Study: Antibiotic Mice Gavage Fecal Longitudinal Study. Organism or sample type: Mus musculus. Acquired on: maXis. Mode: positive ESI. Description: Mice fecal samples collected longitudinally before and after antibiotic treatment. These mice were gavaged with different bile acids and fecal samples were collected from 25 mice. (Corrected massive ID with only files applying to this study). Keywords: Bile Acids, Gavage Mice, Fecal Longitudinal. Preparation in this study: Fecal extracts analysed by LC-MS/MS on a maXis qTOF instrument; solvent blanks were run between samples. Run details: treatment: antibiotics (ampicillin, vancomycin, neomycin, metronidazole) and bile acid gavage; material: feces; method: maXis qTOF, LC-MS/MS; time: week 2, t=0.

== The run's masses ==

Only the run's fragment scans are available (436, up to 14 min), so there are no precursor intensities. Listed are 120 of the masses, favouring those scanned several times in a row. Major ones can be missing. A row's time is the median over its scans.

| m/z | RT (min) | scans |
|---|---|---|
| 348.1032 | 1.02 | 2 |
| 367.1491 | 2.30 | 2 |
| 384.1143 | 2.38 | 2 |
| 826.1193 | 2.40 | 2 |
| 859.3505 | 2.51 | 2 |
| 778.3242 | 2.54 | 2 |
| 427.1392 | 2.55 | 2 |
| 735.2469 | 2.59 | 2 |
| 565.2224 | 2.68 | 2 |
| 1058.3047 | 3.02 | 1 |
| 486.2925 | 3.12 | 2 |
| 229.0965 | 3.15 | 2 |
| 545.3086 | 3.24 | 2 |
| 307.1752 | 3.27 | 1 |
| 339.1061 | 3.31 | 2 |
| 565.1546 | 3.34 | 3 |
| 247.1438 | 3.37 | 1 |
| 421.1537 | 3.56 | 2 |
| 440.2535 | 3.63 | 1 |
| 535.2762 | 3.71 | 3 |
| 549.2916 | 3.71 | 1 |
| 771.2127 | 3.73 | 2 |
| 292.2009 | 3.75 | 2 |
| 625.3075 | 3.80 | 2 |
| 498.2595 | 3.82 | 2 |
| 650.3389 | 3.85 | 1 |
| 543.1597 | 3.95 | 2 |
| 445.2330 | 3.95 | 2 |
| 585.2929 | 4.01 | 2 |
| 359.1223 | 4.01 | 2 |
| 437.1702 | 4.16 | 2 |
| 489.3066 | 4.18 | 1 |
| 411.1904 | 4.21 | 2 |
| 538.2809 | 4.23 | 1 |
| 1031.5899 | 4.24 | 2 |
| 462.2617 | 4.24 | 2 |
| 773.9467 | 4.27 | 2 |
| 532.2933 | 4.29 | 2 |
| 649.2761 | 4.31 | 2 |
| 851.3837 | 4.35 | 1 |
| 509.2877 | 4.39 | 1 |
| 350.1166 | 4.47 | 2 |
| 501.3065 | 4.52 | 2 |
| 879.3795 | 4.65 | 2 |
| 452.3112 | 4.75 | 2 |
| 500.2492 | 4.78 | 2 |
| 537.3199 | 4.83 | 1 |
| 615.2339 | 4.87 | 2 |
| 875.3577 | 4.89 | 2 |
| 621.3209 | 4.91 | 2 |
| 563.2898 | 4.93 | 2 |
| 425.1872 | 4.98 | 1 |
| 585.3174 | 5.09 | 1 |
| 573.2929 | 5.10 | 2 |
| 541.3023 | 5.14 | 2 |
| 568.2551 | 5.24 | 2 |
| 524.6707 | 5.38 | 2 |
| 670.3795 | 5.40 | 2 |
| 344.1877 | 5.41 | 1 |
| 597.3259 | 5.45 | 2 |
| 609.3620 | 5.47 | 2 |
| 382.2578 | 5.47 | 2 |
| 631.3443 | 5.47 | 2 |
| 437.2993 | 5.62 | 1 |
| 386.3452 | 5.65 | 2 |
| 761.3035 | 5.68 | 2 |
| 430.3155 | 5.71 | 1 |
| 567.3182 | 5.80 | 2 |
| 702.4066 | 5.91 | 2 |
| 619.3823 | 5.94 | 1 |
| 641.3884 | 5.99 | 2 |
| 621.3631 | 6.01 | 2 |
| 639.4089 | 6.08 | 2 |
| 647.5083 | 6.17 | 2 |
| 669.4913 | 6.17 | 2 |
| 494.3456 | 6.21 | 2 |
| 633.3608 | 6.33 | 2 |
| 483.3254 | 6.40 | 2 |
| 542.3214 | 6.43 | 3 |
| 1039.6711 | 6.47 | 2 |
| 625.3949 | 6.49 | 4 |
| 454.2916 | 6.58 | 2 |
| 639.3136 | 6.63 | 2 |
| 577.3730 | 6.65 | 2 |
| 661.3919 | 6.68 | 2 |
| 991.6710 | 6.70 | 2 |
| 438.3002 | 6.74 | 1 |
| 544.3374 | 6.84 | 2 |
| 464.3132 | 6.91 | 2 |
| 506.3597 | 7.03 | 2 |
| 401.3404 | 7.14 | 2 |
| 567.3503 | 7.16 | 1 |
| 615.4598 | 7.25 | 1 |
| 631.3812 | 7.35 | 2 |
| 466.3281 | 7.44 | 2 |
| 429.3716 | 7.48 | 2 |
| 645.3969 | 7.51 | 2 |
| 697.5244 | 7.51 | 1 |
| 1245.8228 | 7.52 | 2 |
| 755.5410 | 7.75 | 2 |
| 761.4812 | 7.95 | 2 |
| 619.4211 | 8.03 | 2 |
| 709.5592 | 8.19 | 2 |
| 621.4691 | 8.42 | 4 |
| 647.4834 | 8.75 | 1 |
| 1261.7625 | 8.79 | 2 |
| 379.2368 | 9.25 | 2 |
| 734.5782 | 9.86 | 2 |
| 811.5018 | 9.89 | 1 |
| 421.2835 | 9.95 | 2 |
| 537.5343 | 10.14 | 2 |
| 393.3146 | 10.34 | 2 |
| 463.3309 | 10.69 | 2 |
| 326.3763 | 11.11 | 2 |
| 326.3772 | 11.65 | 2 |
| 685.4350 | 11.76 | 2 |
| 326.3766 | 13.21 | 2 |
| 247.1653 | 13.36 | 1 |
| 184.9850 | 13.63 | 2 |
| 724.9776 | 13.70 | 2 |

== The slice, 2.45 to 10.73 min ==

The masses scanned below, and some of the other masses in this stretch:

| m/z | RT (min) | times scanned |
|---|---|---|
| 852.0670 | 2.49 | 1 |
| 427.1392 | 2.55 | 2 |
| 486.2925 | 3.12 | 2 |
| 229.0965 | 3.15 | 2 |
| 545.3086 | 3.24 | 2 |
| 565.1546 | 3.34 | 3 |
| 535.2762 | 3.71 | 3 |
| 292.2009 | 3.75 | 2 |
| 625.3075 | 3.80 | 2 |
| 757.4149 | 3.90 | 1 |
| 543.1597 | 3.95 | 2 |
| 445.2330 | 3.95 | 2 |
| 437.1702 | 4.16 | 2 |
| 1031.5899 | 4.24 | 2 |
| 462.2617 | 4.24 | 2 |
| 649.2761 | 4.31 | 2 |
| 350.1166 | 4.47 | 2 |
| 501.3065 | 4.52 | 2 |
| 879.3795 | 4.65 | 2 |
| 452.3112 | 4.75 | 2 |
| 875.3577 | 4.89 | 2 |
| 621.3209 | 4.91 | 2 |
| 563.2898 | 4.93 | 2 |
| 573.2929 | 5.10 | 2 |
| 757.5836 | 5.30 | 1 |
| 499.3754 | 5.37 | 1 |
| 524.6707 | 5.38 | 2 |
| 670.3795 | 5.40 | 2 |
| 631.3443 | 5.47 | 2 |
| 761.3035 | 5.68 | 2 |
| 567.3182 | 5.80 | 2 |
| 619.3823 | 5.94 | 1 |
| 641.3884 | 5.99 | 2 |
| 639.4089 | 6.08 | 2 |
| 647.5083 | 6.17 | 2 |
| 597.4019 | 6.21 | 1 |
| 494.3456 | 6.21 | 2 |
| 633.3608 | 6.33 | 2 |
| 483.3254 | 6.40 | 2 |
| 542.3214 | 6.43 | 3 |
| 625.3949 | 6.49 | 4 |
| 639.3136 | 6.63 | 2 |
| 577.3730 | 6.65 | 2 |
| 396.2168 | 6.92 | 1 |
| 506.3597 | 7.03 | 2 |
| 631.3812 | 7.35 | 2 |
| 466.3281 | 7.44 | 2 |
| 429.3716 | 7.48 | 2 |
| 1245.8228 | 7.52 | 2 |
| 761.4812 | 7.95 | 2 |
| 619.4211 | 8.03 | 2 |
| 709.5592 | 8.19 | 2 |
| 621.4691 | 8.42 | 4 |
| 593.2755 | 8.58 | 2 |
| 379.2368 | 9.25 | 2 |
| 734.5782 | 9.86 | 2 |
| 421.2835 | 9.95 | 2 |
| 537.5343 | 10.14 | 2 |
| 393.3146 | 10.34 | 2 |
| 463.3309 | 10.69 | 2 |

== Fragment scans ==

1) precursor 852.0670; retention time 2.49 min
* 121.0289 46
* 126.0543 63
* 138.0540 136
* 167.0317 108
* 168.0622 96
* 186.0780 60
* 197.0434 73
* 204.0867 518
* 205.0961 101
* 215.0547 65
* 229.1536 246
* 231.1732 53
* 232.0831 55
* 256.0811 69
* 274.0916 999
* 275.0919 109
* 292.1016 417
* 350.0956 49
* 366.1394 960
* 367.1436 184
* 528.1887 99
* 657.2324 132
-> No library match. Formula: undetermined. Fragments with one fitting formula: 138.0540 C7H8NO2+, 126.0543 C6H8NO2+.

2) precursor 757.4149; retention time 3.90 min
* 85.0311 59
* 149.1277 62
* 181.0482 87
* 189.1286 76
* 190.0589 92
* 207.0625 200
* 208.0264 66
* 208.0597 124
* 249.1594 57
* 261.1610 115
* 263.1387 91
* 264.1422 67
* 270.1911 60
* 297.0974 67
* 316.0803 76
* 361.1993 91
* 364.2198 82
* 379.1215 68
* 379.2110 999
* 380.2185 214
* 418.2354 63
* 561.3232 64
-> [2M+H]+ of C21H30O6; a weak lead is 18-hydroxycortisol, CC12CCC(=O)C=C1CCC1C2C(O)CC2(CO)C1CCC2(O)C(=O)CO or something close to it. This ion alone may not settle the call. Estimated probability 0.51.
Fragment ions:
  181.0482 = C9H9O4+
  361.1993 = C21H29O5+
  379.1215 = C15H23O11+
  379.2110 = C21H31O6+
  380.2185 = C21H32O6+•
  561.3232 = C28H49O11+ (loss of C14H12O)

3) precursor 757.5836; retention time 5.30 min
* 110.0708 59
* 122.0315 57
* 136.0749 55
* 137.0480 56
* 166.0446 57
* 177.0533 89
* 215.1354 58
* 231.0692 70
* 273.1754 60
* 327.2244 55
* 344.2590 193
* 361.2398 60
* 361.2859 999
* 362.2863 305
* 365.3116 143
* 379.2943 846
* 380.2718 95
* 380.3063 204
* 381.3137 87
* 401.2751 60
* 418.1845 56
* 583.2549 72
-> Possibly a dimer of the ion at 379.2943. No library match. Formula: undetermined. Fragments with one fitting formula: 136.0749 C8H10NO+, 110.0708 C5H8N3+.

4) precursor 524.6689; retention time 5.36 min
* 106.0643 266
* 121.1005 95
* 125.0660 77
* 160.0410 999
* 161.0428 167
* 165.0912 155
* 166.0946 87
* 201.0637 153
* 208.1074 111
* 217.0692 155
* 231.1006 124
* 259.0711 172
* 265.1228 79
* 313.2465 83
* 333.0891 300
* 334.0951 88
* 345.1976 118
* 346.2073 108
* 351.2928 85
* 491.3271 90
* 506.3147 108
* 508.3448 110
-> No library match. Formula: undetermined. Fragments with one fitting formula: 121.1005 C9H13+, 106.0643 C7H8N+.

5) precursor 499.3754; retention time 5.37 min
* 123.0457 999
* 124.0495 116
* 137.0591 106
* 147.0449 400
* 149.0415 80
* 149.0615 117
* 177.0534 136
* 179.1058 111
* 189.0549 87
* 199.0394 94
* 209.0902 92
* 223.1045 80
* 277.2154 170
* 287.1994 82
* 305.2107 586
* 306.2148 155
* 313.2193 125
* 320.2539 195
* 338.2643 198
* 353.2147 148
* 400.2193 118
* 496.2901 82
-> Tentative composition C30H52NaO4+.

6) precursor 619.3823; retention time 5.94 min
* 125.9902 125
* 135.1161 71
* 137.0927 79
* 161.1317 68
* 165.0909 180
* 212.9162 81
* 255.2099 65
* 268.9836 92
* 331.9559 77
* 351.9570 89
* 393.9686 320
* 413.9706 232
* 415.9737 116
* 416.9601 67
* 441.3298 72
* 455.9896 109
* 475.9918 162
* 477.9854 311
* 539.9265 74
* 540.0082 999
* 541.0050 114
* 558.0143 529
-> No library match. Formula: undetermined. Fragments with one fitting formula: 161.1317 C12H17+, 135.1161 C10H15+.

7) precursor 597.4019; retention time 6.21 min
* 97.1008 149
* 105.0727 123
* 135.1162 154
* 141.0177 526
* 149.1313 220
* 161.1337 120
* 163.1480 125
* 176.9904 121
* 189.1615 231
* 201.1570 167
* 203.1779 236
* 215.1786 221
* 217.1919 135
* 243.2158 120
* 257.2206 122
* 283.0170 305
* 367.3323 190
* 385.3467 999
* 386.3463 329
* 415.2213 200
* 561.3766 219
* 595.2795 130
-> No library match. Formula: undetermined. Fragments with one fitting formula: 163.1480 C12H19+, 149.1313 C11H17+, 141.0177 C6H5O4+, 135.1162 C10H15+, 97.1008 C7H13+.

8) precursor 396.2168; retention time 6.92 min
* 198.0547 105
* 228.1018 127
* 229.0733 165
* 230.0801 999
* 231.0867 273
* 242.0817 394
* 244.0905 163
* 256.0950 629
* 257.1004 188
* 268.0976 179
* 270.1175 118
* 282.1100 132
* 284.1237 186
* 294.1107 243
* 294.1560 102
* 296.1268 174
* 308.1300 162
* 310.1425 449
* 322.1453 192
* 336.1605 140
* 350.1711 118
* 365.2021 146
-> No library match. Formula: undetermined.

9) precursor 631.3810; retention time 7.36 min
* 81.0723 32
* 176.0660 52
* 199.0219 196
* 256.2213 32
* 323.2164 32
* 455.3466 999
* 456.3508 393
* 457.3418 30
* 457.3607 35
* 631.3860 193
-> C34H56NaO9+; most likely C34H56O9 as [M+Na]+. No structure assigned. Estimated probability 0.82.
Fragment ions:
  199.0219 = C8H7O6+
  455.3466 = C28H48NaO3+ (loss of C6H8O6)
  631.3860 = C34H56NaO9+ (precursor)

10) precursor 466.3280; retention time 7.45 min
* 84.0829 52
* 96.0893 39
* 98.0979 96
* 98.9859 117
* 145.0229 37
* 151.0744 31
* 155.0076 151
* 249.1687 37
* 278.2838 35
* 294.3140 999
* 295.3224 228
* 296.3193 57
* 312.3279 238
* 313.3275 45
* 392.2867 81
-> A weak lead: LPE O-18:1, C23H48NO6P, [M+H]+. A better scan would help confirm this. Estimated probability 0.67.
Fragment ions:
  294.3140 = C20H40N+ (loss of C3H9O6P)

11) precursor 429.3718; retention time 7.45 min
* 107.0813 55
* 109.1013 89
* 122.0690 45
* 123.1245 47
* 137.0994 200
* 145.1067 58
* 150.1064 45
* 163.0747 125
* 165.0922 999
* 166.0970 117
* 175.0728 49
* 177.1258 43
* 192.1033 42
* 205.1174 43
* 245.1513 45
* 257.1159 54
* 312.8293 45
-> Tentative composition C29H49O2+. A better scan would help confirm this.

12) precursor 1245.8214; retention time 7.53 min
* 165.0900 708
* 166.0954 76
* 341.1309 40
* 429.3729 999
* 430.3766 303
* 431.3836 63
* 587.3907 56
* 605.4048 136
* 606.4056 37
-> Tentative composition C70H117O18+. This ion alone may not settle the call.

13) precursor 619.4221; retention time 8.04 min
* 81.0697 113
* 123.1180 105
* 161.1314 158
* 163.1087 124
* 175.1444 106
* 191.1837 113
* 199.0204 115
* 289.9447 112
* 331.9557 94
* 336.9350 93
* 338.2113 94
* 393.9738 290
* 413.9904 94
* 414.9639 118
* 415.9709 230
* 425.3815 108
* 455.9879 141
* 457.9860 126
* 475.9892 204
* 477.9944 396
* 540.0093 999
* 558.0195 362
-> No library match. Formula: undetermined. Fragments with one fitting formula: 161.1314 C12H17+, 81.0697 C6H9+.

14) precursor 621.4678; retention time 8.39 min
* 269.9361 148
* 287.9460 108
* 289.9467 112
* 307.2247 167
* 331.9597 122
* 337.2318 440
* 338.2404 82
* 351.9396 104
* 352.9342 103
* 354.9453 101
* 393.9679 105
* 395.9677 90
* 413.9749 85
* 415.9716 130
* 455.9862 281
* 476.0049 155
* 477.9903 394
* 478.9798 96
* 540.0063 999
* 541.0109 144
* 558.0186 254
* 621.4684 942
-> Tentative composition C35H66NaO7+. A better scan would help confirm this. Much of the strong signal is not assigned to this ion.

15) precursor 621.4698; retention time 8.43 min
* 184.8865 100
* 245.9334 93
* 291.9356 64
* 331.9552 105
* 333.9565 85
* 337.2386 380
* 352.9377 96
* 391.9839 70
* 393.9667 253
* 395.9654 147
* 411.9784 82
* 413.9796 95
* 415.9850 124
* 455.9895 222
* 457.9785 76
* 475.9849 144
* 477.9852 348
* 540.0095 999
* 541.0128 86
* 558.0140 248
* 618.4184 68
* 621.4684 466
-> Tentative composition C35H66NaO7+. A better scan would help confirm this. Much of the strong signal is not assigned to this ion.

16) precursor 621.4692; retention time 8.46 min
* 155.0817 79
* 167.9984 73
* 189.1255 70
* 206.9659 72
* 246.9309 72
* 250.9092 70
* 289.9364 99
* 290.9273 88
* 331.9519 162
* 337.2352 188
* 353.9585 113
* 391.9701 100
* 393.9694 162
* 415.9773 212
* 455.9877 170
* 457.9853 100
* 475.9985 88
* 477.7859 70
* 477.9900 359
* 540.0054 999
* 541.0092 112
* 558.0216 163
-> Tentative composition C35H66NaO7+. A better scan would help confirm this. Much of the strong signal is not assigned to this ion.

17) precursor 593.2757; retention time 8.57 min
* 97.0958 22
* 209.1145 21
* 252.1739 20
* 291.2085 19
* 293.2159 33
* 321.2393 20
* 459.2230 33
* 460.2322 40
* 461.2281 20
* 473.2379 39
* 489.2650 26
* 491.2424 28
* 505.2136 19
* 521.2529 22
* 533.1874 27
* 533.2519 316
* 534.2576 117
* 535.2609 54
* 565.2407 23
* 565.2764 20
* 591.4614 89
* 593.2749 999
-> Tentative composition C35H37N4O5+.

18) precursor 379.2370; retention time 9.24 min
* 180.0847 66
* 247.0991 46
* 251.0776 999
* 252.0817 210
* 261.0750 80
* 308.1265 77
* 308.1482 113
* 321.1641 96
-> Ion formula C24H31N2O2+; adduct and structure open. A better scan would help confirm this. Much of the strong signal is not assigned to this ion.

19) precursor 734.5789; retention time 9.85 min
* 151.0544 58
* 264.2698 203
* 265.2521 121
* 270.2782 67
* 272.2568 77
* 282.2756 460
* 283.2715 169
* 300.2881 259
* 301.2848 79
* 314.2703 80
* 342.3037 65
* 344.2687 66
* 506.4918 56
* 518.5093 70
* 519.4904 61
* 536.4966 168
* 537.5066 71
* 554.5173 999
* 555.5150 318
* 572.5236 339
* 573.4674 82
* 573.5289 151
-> Ion formula C40H80NO10+; adduct and structure open. A better scan would help confirm this.

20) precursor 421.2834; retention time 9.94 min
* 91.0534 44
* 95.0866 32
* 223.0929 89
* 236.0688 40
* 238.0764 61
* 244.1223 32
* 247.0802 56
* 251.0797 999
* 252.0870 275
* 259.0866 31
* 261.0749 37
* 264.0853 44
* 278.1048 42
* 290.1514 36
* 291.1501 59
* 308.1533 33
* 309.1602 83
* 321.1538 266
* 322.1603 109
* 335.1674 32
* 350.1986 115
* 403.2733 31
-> Tentative composition C27H37N2O2+. A better scan would help confirm this. Estimated probability 0.73.
Fragment ions:
  91.0534 = C7H7+
  251.0797 = C15H11N2O2+ (loss of C12H26)
  350.1986 = C22H26N2O2+•
Possible structures for C27H36N2O2 [M+H]+ (probability):
  1-(2-ethylhexylamino)-4-(pentylamino)anthracene-9,10-dione, CCCCCNc1ccc(NCC(CC)CCCC)c2c1C(=O)c1ccccc1C2=O: 0.08
  CCCCCCCCNc1ccc(NCCCCC)c2c1C(=O)c1ccccc1C2=O (in silico): 0.06
  something else: 0.86

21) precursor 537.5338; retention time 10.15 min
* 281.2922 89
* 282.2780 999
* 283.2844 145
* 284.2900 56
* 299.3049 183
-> [M+H]+ of C34H68N2O2; a weak lead is N-[2-(hexadecanoylamino)ethyl]hexadecanamide, CCCCCCCCCCCCCCCC(=O)NCCNC(=O)CCCCCCCCCCCCCCC or something close to it. Estimated probability 0.68. Likely class: Fatty Acyls.
Fragment ions:
  282.2780 = C18H36NO+
  299.3049 = C18H39N2O+

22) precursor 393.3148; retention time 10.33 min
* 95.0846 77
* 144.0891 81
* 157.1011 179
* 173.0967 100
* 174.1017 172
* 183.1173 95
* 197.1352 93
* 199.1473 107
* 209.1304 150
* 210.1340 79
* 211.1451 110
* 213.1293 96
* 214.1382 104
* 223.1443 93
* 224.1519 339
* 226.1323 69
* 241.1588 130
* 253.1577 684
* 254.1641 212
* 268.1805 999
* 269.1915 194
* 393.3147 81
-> Tentative composition C28H41O+. A better scan would help confirm this. Estimated probability 0.89.
Fragment ions:
  95.0846 = C7H11+
  157.1011 = C12H13+
  199.1473 = C15H19+ (loss of C13H22O)
  253.1577 = C18H21O+ (loss of C10H20)
  268.1805 = C19H24O+•
  393.3147 = C28H41O+ (precursor)
Possible structures for C28H40O [M+H]+ (probability):
  Ergosta-4,6,8(14),22-tetraen-3-one, CC(C)C(C)C=CC(C)C1CCC2=C3C=CC4=CC(=O)CCC4(C)C3CCC21C: 0.33
  something else: 0.67

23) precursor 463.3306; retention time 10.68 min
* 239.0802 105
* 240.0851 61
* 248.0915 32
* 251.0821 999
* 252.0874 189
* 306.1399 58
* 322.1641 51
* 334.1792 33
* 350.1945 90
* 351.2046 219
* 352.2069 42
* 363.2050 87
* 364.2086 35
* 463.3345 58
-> Tentative composition C30H43N2O2+. A better scan would help confirm this.

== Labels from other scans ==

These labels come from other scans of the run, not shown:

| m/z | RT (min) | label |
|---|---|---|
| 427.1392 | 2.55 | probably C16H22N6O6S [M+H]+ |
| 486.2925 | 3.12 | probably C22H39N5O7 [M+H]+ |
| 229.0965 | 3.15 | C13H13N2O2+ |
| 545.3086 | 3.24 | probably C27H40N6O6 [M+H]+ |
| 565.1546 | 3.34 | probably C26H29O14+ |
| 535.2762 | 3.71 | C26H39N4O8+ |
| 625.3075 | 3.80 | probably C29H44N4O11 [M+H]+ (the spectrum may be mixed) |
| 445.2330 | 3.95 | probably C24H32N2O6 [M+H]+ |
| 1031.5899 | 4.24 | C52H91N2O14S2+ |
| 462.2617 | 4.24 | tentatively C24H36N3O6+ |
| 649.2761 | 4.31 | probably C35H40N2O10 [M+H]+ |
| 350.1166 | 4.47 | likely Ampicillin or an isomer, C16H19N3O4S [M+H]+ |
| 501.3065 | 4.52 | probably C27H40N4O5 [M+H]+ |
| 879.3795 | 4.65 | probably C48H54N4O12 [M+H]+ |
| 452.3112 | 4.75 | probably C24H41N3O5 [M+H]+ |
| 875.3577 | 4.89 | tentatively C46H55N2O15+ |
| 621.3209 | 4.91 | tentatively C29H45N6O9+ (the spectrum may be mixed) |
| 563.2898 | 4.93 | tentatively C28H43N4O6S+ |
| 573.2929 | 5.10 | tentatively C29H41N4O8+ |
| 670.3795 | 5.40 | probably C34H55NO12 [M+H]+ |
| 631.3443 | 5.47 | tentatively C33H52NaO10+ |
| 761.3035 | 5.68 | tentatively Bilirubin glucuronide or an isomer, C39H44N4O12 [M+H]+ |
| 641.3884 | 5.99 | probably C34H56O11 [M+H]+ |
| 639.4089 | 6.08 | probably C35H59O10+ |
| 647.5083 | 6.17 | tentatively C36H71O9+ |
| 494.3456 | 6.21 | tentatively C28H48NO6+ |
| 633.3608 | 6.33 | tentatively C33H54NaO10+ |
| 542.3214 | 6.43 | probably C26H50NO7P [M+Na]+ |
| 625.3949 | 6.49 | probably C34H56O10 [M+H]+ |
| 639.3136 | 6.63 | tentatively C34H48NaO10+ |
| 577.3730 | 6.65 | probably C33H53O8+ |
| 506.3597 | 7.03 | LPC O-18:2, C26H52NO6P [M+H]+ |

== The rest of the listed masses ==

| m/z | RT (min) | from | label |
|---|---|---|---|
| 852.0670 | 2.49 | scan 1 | not assigned |
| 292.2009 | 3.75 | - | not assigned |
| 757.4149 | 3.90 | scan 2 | tentatively 18-hydroxycortisol or an isomer, C21H30O6 [2M+H]+ |
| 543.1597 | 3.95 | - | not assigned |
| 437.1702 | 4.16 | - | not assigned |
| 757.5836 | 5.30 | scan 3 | not assigned |
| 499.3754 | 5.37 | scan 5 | tentatively C30H52NaO4+ |
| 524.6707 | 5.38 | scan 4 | not assigned |
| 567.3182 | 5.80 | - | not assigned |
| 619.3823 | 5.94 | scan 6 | not assigned |
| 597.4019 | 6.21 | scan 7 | not assigned |
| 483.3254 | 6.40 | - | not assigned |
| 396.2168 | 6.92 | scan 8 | not assigned |
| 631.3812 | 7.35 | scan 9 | probably C34H56O9 [M+Na]+ |
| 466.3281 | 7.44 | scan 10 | tentatively LPE O-18:1, C23H48NO6P [M+H]+ |
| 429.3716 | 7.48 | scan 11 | tentatively C29H49O2+ |
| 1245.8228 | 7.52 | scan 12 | tentatively C70H117O18+ |
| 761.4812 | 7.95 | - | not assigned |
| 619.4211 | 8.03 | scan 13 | not assigned |
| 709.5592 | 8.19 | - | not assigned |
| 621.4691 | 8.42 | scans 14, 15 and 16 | tentatively C35H66NaO7+ (the spectrum may be mixed) |
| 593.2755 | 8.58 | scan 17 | tentatively C35H37N4O5+ |
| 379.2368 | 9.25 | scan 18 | probably C24H31N2O2+ (the spectrum may be mixed) |
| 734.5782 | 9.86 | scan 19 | probably C40H80NO10+ |
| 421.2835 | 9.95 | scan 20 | tentatively C27H37N2O2+ |
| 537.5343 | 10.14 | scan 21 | tentatively N-[2-(hexadecanoylamino)ethyl]hexadecanamide or an isomer, C34H68N2O2 [M+H]+, usually a lab contaminant |
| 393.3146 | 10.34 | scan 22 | tentatively C28H41O+ |
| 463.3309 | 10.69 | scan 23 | tentatively C30H43N2O2+ |